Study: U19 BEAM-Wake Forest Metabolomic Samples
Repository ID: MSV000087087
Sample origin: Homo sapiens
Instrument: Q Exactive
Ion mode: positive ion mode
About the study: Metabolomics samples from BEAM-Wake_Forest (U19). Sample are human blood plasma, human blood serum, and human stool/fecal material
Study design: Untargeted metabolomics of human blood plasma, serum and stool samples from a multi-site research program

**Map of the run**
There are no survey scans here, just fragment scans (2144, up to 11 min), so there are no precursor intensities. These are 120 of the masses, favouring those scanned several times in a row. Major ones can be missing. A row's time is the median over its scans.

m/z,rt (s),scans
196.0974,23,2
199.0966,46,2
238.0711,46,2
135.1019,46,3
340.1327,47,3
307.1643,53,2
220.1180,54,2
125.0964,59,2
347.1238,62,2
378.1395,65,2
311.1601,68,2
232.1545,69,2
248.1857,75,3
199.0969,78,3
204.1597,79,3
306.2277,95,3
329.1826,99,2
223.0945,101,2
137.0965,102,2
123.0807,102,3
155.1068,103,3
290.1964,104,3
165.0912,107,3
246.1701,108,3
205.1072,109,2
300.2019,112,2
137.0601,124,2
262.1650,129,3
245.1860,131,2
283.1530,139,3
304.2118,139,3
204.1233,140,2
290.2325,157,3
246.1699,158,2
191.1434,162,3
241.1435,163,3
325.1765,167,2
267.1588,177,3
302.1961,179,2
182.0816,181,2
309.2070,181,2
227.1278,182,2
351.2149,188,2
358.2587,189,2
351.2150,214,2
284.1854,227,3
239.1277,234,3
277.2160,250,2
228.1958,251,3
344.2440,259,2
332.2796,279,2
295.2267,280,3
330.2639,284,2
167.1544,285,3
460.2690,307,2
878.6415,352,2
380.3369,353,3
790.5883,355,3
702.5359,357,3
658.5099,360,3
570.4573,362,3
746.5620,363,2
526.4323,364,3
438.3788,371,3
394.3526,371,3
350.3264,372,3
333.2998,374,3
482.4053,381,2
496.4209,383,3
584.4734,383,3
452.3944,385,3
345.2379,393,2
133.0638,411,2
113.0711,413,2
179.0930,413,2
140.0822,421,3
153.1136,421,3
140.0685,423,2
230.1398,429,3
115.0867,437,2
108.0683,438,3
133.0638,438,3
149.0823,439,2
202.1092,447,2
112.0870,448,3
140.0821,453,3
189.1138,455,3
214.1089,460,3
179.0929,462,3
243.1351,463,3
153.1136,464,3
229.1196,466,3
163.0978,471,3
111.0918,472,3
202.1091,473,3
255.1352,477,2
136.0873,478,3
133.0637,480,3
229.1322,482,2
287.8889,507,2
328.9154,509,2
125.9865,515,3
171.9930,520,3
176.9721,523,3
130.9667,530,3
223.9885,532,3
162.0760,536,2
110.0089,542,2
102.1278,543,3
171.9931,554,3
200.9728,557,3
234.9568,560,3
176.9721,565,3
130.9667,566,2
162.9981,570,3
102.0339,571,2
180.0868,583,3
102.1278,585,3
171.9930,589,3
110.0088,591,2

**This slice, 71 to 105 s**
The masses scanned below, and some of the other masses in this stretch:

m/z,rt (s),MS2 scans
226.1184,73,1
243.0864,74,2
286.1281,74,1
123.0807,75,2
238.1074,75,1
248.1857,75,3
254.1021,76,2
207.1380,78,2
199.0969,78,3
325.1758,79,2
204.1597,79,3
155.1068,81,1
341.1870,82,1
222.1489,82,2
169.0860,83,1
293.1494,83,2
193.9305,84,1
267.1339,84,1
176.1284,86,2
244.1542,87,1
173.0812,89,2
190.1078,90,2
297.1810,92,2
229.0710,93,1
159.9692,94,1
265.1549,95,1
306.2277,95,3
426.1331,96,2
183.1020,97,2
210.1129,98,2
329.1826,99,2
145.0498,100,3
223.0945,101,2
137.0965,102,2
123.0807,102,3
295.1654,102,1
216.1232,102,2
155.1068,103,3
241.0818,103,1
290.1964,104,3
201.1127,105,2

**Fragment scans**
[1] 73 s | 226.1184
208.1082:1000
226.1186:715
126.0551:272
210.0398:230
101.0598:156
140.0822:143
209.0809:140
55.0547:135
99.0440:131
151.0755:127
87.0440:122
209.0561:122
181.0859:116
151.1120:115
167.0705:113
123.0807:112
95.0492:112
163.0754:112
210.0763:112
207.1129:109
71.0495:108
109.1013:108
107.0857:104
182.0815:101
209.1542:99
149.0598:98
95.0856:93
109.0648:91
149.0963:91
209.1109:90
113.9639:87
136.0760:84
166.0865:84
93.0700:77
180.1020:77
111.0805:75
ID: Likely formula C10H15N3O3 ([M+H]+, ion C10H16N3O3+).
Annotated peaks: 226.1186 precursor; 208.1082 C10H14N3O2+ loss of H2O; 182.0815 C9H12NO3+ loss of CH4N2; 167.0705 C9H11O3+ loss of CH5N3; 166.0865 C9H12NO2+ loss of CH4N2O; 151.0755 C9H11O2+ loss of CH5N3O; 149.0598 C9H9O2+ loss of CH7N3O; 140.0822 C6H10N3O+ loss of C4H6O2; 136.0760 C8H10NO+ loss of C2H6N2O2; 126.0551 C6H8NO2+; 123.0807 C8H11O+; 111.0805 C7H11O+; 109.1013 C8H13+; 109.0648 C7H9O+; 107.0857 C8H11+; 101.0598 C5H9O2+; 99.0440 C5H7O2+; 95.0856 C7H11+; 95.0492 C6H7O+; 93.0700 C7H9+; 87.0440 C4H7O2+; 71.0495 C4H7O+; 55.0547 C4H7+

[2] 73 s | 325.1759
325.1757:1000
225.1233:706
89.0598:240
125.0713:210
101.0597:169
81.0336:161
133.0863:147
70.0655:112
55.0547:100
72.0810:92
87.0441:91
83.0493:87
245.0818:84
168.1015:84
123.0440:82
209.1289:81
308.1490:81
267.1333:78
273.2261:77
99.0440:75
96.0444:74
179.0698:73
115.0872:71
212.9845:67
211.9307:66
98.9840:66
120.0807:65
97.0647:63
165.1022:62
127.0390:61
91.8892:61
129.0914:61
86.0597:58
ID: Likely formula C16H24N2O5 ([M+H]+, ion C16H25N2O5+).
Annotated peaks: 325.1757 precursor; 308.1490 C16H22NO5+ loss of NH3; 267.1333 C13H19N2O4+ loss of C3H6O; 225.1233 C11H17N2O3+; 209.1289 C11H17N2O2+; 179.0698 C10H11O3+; 168.1015 C9H14NO2+; 165.1022 C9H13N2O+; 133.0863 C6H13O3+; 129.0914 C7H13O2+; 127.0390 C6H7O3+; 125.0713 C6H9N2O+; 123.0440 C7H7O2+; 120.0807 C8H10N+; 115.0872 C5H11N2O+; 101.0597 C5H9O2+; 99.0440 C5H7O2+; 97.0647 C6H9O+; 96.0444 C5H6NO+; 89.0598 C4H9O2+; 87.0441 C4H7O2+; 86.0597 C4H8NO+; 83.0493 C5H7O+; 81.0336 C5H5O+; 72.0810 C4H10N+; 70.0655 C4H8N+; 55.0547 C4H7+

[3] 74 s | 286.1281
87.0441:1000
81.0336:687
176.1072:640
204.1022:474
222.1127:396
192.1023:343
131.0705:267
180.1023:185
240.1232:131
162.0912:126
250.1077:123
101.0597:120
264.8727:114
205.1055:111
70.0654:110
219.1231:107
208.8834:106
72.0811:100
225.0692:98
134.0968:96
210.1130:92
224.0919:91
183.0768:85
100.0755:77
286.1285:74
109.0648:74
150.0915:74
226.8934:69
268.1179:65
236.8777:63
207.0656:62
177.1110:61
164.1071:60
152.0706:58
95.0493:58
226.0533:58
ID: Likely formula C13H19NO6 ([M+H]+, ion C13H20NO6+).
Annotated peaks: 286.1285 precursor; 268.1179 C13H18NO5+ loss of H2O; 250.1077 C13H16NO4+ loss of 2 H2O; 240.1232 C12H18NO4+ loss of CH2O2; 224.0919 C11H14NO4+ loss of C2H6O2; 222.1127 C12H16NO3+ loss of CH2O2 + H2O; 219.1231 C10H19O5+ loss of C3HNO; 210.1130 C11H16NO3+ loss of C2H4O3; 207.0656 C11H11O4+; 204.1022 C12H14NO2+; 192.1023 C11H14NO2+ loss of C2H6O4; 180.1023 C10H14NO2+; 176.1072 C11H14NO+; 164.1071 C10H14NO+; 162.0912 C10H12NO+; 152.0706 C8H10NO2+; 150.0915 C9H12NO+; 134.0968 C9H12N+; 131.0705 C6H11O3+; 109.0648 C7H9O+; 101.0597 C5H9O2+; 100.0755 C5H10NO+; 95.0493 C6H7O+; 87.0441 C4H7O2+; 81.0336 C5H5O+; 72.0811 C4H10N+; 70.0654 C4H8N+

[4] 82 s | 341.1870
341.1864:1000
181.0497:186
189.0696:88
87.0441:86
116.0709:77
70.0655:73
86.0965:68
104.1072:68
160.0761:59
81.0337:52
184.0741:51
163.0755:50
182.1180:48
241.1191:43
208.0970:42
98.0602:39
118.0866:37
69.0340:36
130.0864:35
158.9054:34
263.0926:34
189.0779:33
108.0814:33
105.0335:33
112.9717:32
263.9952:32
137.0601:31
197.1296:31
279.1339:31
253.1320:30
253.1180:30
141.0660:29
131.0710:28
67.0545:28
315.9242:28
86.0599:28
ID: Small ions: 141.0660 C6H9N2O2+, 137.0601 C8H9O2+, 130.0864 C6H12NO2+, 118.0866 C5H12NO2+, 116.0709 C5H10NO2+, 104.1072 C5H14NO+, 98.0602 C5H8NO+, 87.0441 C4H7O2+, 86.0965 C5H12N+, 86.0599 C4H8NO+, 81.0337 C5H5O+, 70.0655 C4H8N+, 69.0340 C4H5O+, 67.0545 C5H7+. Commonly read as 104.1072 (choline), 70.0655 (proline immonium), though other structures fit.

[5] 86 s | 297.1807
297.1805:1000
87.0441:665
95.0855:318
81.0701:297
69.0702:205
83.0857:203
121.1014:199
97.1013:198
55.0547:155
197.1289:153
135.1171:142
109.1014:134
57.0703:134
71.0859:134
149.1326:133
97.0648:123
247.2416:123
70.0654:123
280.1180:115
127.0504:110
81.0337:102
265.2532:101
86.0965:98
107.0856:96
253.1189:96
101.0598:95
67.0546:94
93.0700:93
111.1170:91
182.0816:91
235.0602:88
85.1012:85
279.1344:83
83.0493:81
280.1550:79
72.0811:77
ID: Tentative composition C15H25N2O4+.
Annotated peaks: 297.1805 precursor; 280.1550 C15H22NO4+ loss of NH3; 253.1189 C12H17N2O4+ loss of C3H8; 197.1289 C10H17N2O2+; 182.0816 C9H12NO3+; 149.1326 C11H17+; 135.1171 C10H15+; 127.0504 C5H7N2O2+; 121.1014 C9H13+; 111.1170 C8H15+; 109.1014 C8H13+; 107.0856 C8H11+; 101.0598 C5H9O2+; 97.1013 C7H13+; 97.0648 C6H9O+; 95.0855 C7H11+; 93.0700 C7H9+; 87.0441 C4H7O2+; 86.0965 C5H12N+; 85.1012 C6H13+; 83.0857 C6H11+; 83.0493 C5H7O+; 81.0701 C6H9+; 81.0337 C5H5O+; 72.0811 C4H10N+; 71.0859 C5H11+; 70.0654 C4H8N+; 69.0702 C5H9+; 67.0546 C5H7+; 57.0703 C4H9+; 55.0547 C4H7+

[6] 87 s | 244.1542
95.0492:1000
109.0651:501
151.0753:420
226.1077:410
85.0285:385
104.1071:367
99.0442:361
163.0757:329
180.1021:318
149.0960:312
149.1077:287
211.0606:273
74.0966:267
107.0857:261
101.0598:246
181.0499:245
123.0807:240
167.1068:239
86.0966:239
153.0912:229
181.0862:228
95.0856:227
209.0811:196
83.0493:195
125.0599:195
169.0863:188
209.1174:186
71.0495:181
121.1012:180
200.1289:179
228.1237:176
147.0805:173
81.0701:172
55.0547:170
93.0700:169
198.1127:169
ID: Ion formula C12H22NO4+; adduct and structure open.
Annotated peaks: 228.1237 C11H18NO4+ loss of CH4; 209.1174 C12H17O3+ loss of H2O + NH3; 200.1289 C10H18NO3+ loss of C2H4O; 198.1127 C10H16NO3+ loss of C2H6O; 181.0862 C10H13O3+; 180.1021 C10H14NO2+; 169.0863 C9H13O3+ loss of C3H9NO; 167.1068 C10H15O2+ loss of C2H7NO2; 163.0757 C10H11O2+; 153.0912 C9H13O2+ loss of C3H9NO2; 151.0753 C9H11O2+; 149.0960 C10H13O+; 147.0805 C10H11O+; 125.0599 C7H9O2+; 123.0807 C8H11O+; 121.1012 C9H13+; 109.0651 C7H9O+; 107.0857 C8H11+; 101.0598 C5H9O2+; 99.0442 C5H7O2+; 95.0856 C7H11+; 95.0492 C6H7O+; 93.0700 C7H9+; 85.0285 C4H5O2+; 83.0493 C5H7O+; 81.0701 C6H9+; 71.0495 C4H7O+; 55.0547 C4H7+

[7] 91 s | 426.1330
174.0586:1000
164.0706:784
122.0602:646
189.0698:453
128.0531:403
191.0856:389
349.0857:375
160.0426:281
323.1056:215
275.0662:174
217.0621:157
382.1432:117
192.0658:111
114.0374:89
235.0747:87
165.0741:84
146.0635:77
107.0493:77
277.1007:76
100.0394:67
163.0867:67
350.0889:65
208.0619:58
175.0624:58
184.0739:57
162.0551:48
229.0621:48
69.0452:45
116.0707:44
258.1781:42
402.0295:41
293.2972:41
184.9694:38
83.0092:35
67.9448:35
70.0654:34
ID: Likely formula C18H23N3O7S ([M+H]+, ion C18H24N3O7S+).
Chance of each structure for C18H23N3O7S [M+H]+: CC(=O)NC(C(=O)NC(C(=O)O)C1NC(C(=O)O)C(C)(C)S1)c1ccc(O)cc1 (in silico): 0.09; CC(=O)NC(C(=O)NC(C=NC(C(=O)O)C(C)(C)S)C(=O)O)c1ccc(O)cc1 (in silico): 0.04; none of these: 0.87
Annotated peaks: 382.1432 C17H24N3O5S+ loss of CO2; 349.0857 C16H17N2O5S+ loss of C2H7NO2; 323.1056 C15H19N2O4S+; 277.1007 C14H17N2O2S+; 275.0662 C13H11N2O5+; 192.0658 C10H10NO3+; 174.0586 C7H12NO2S+; 164.0706 C9H10NO2+; 163.0867 C9H11N2O+; 162.0551 C9H8NO2+; 160.0426 C6H10NO2S+; 146.0635 C6H12NOS+; 128.0531 C6H10NS+; 122.0602 C7H8NO+; 116.0707 C5H10NO2+; 114.0374 C5H8NS+; 107.0493 C7H7O+; 100.0394 C4H6NO2+; 69.0452 C3H5N2+

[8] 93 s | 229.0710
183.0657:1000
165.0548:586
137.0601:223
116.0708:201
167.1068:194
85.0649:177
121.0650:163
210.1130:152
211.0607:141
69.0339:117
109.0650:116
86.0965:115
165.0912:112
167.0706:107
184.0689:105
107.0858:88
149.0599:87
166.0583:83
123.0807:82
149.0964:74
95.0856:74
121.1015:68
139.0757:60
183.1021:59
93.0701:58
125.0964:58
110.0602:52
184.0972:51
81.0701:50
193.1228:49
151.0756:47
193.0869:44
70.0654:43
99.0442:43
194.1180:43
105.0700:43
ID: C10H13O6+ fits the precursor's mass; [M+H]+ of C10H12O6. Structure not assigned.
Annotated peaks: 211.0607 C10H11O5+ loss of H2O; 183.0657 C9H11O4+ loss of CH2O2; 167.0706 C9H11O3+ loss of CH2O3; 165.0548 C9H9O3+ loss of CH2O2 + H2O; 151.0756 C9H11O2+ loss of CH2O4; 149.0599 C9H9O2+ loss of CH4O4; 139.0757 C8H11O2+ loss of C2H2O4; 137.0601 C8H9O2+ loss of C2H4O4; 123.0807 C8H11O+; 121.0650 C8H9O+; 109.0650 C7H9O+; 107.0858 C8H11+; 105.0700 C8H9+; 99.0442 C5H7O2+; 95.0856 C7H11+; 93.0701 C7H9+; 85.0649 C5H9O+; 81.0701 C6H9+; 69.0339 C4H5O+

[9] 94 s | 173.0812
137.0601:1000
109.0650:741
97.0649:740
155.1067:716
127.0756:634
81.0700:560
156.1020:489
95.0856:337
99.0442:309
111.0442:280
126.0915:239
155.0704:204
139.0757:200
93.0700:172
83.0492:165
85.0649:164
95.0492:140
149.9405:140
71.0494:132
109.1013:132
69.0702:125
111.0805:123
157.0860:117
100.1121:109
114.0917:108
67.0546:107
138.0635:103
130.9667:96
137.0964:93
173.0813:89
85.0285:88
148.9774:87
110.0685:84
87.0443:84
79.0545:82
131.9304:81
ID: Ion formula C8H13O4+; adduct and structure open.
Annotated peaks: 173.0813 precursor; 155.0704 C8H11O3+ loss of H2O; 137.0601 C8H9O2+ loss of 2 H2O; 127.0756 C7H11O2+ loss of CH2O2; 111.0805 C7H11O+ loss of CH2O3; 111.0442 C6H7O2+ loss of C2H6O2; 109.0650 C7H9O+ loss of CH2O2 + H2O; 99.0442 C5H7O2+ loss of C3H6O2; 97.0649 C6H9O+ loss of C2H4O3; 95.0856 C7H11+ loss of CH2O4; 95.0492 C6H7O+ loss of C2H6O3; 93.0700 C7H9+ loss of CH4O4; 87.0443 C4H7O2+ loss of C4H6O2; 85.0649 C5H9O+ loss of C3H4O3; 85.0285 C4H5O2+ loss of C4H8O2; 83.0492 C5H7O+ loss of C3H6O3; 81.0700 C6H9+ loss of C2H4O4; 79.0545 C6H7+ loss of C2H6O4; 71.0494 C4H7O+; 69.0702 C5H9+; 67.0546 C5H7+

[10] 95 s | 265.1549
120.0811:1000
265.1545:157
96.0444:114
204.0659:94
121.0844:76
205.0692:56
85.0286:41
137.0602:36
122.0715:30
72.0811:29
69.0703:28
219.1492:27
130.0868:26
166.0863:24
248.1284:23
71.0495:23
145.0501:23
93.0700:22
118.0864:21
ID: [M+H]+ of C14H20N2O3. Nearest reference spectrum Phenylalanylvaline, CC(C)C(NC(=O)C(N)Cc1ccccc1)C(=O)O; the fit is partial, so an isomer is as likely.
Annotated peaks: 265.1545 precursor; 219.1492 C13H19N2O+ loss of CH2O2; 166.0863 C9H12NO2+ loss of C5H9NO; 120.0811 C8H10N+; 118.0864 C5H12NO2+; 72.0811 C4H10N+

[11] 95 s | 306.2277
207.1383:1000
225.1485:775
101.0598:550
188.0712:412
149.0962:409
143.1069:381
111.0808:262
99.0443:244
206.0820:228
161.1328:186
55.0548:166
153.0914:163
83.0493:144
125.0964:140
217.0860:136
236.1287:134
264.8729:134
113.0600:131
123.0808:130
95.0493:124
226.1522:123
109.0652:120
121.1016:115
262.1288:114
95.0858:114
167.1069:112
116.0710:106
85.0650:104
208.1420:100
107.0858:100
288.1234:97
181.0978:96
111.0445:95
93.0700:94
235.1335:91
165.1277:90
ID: Tentative composition C15H32NO5+.
Annotated peaks: 225.1485 C13H21O3+; 207.1383 C13H19O2+; 167.1069 C10H15O2+; 165.1277 C11H17O+; 161.1328 C12H17+; 153.0914 C9H13O2+; 149.0962 C10H13O+; 143.1069 C8H15O2+; 125.0964 C8H13O+; 123.0808 C8H11O+; 121.1016 C9H13+; 113.0600 C6H9O2+; 111.0808 C7H11O+; 111.0445 C6H7O2+; 109.0652 C7H9O+; 107.0858 C8H11+; 101.0598 C5H9O2+; 99.0443 C5H7O2+; 95.0858 C7H11+; 95.0493 C6H7O+; 93.0700 C7H9+; 85.0650 C5H9O+; 83.0493 C5H7O+; 55.0548 C4H7+

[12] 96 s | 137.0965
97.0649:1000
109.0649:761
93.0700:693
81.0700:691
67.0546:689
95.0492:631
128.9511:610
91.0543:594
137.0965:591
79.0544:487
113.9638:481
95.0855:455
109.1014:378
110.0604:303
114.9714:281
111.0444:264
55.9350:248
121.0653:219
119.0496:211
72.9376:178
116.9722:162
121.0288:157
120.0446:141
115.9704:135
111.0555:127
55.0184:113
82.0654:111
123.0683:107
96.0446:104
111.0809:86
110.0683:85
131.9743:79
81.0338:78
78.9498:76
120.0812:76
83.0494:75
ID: Ion formula C9H13O+; adduct and structure open. May be an in-source fragment.
Annotated peaks: 137.0965 precursor; 121.0653 C8H9O+ loss of CH4; 111.0809 C7H11O+ loss of C2H2; 109.1014 C8H13+ loss of CO; 109.0649 C7H9O+ loss of C2H4; 97.0649 C6H9O+ loss of C3H4; 95.0855 C7H11+ loss of C2H2O; 95.0492 C6H7O+ loss of C3H6; 93.0700 C7H9+ loss of C2H4O; 91.0543 C7H7+ loss of C2H6O; 83.0494 C5H7O+ loss of C4H6; 81.0700 C6H9+ loss of C3H4O; 81.0338 C5H5O+ loss of C4H8; 79.0544 C6H7+ loss of C3H6O; 67.0546 C5H7+ loss of C4H6O; 55.0184 C3H3O+ loss of C6H10

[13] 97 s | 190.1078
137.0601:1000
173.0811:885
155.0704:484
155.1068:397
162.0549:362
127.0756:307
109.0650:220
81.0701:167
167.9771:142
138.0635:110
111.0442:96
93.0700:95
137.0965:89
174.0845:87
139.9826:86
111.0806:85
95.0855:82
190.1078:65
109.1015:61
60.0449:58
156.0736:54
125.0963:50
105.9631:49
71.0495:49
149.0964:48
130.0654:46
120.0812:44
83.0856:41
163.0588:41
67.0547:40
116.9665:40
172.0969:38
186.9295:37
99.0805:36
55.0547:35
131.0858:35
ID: Ion formula C8H16NO4+; adduct and structure open.
Annotated peaks: 190.1078 precursor; 173.0811 C8H13O4+ loss of NH3; 155.0704 C8H11O3+ loss of H2O + NH3; 137.0601 C8H9O2+ loss of 2 H2O + NH3; 127.0756 C7H11O2+ loss of CH5NO2; 111.0806 C7H11O+ loss of CH5NO3; 111.0442 C6H7O2+; 109.0650 C7H9O+; 95.0855 C7H11+ loss of CH5NO4; 93.0700 C7H9+; 83.0856 C6H11+; 81.0701 C6H9+; 71.0495 C4H7O+; 67.0547 C5H7+

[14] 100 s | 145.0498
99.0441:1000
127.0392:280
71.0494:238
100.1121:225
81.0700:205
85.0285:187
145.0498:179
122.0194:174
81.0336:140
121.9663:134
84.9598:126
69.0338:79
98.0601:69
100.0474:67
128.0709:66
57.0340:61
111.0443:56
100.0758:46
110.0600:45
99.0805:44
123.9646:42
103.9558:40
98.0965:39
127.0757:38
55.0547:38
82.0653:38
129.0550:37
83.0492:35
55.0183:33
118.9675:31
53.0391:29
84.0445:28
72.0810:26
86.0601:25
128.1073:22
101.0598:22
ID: Ion formula C6H9O4+; adduct and structure open.
Annotated peaks: 145.0498 precursor; 127.0392 C6H7O3+ loss of H2O; 99.0441 C5H7O2+ loss of CH2O2; 85.0285 C4H5O2+ loss of C2H4O2; 81.0336 C5H5O+ loss of CH2O2 + H2O; 71.0494 C4H7O+ loss of C2H2O3; 69.0338 C4H5O+ loss of C2H4O3; 57.0340 C3H5O+ loss of C3H4O3

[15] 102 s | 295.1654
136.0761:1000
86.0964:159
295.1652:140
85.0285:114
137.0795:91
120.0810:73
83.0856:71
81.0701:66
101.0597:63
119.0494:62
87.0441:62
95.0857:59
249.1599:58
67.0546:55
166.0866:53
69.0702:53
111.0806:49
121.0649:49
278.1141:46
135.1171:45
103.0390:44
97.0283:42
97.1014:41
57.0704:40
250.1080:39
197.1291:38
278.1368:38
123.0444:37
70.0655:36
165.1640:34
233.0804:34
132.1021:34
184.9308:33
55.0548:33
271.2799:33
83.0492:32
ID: Level 3: C15H22N2O4 | [M+H]+ | H-Tyr-Leu-OH or isomer | CC(C)CC(NC(=O)C(N)Cc1ccc(O)cc1)C(=O)O Could also be H-Tyr-Ile-OH (CCC(C)C(NC(=O)C(N)Cc1ccc(O)cc1)C(=O)O).
Annotated peaks: 295.1652 precursor; 249.1599 C14H21N2O2+ loss of CH2O2; 166.0866 C9H12NO2+; 136.0761 C8H10NO+; 132.1021 C6H14NO2+; 121.0649 C8H9O+; 120.0810 C8H10N+; 119.0494 C8H7O+; 86.0964 C5H12N+; 70.0655 C4H8N+

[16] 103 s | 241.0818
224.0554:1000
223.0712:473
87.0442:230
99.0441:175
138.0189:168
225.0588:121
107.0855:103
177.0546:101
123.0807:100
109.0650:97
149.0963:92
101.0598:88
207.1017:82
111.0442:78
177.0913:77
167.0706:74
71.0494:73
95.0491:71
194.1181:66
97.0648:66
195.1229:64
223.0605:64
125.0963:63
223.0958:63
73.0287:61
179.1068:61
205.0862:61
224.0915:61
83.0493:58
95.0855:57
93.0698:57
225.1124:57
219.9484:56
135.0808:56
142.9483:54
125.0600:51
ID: Ion formula C10H13N2O5+; adduct and structure open.
Annotated peaks: 224.0554 C10H10NO5+ loss of NH3; 223.0712 C10H11N2O4+ loss of H2O; 167.0706 C9H11O3+ loss of CH2N2O2; 138.0189 C6H4NO3+; 135.0808 C9H11O+; 125.0963 C8H13O+; 125.0600 C7H9O2+; 123.0807 C8H11O+; 111.0442 C6H7O2+; 109.0650 C7H9O+; 107.0855 C8H11+; 101.0598 C5H9O2+; 99.0441 C5H7O2+; 97.0648 C6H9O+; 95.0855 C7H11+; 95.0491 C6H7O+; 93.0698 C7H9+; 87.0442 C4H7O2+; 83.0493 C5H7O+; 73.0287 C3H5O2+; 71.0494 C4H7O+

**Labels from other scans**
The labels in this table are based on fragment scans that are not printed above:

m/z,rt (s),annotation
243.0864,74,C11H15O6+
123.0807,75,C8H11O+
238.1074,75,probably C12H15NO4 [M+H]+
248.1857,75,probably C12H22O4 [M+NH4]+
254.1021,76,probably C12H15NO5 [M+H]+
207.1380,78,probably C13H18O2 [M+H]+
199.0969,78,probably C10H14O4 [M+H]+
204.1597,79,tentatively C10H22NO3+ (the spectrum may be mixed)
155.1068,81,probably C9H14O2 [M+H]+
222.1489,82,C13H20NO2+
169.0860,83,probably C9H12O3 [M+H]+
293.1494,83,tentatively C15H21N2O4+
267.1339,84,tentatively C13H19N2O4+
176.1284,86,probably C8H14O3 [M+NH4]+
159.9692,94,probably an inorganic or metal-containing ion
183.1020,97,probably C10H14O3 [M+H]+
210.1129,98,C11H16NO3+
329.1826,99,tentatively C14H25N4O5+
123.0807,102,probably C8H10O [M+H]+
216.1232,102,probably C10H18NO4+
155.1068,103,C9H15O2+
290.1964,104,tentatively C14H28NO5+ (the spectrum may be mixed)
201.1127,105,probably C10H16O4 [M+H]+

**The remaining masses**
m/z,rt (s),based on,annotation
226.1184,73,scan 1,probably C10H15N3O3 [M+H]+
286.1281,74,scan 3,probably C13H19NO6 [M+H]+
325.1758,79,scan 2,probably C16H24N2O5 [M+H]+
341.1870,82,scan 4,no label
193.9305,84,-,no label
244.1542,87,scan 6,C12H22NO4+
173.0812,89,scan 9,C8H13O4+
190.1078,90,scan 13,C8H16NO4+
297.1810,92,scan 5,tentatively C15H25N2O4+
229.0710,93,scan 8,probably C10H12O6 [M+H]+
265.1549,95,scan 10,"tentatively Phenylalanylvaline or an isomer, C14H20N2O3 [M+H]+"
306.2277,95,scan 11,tentatively C15H32NO5+
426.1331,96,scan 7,probably C18H23N3O7S [M+H]+
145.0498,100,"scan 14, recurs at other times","C6H9O4+ (perhaps background, or a peak's tail)"
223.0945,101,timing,probably [M+Na]+ of the molecule that gives 201.1127 (C10H16O4)
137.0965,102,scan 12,C9H13O+
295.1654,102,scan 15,"tentatively H-Tyr-Leu-OH or an isomer, C15H22N2O4 [M+H]+"
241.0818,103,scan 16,C10H13N2O5+

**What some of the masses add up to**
- At 105 s, 2 masses probably come from one molecule, C10H16O4: 201.1127 [M+H]+ and 223.0945 [M+Na]+.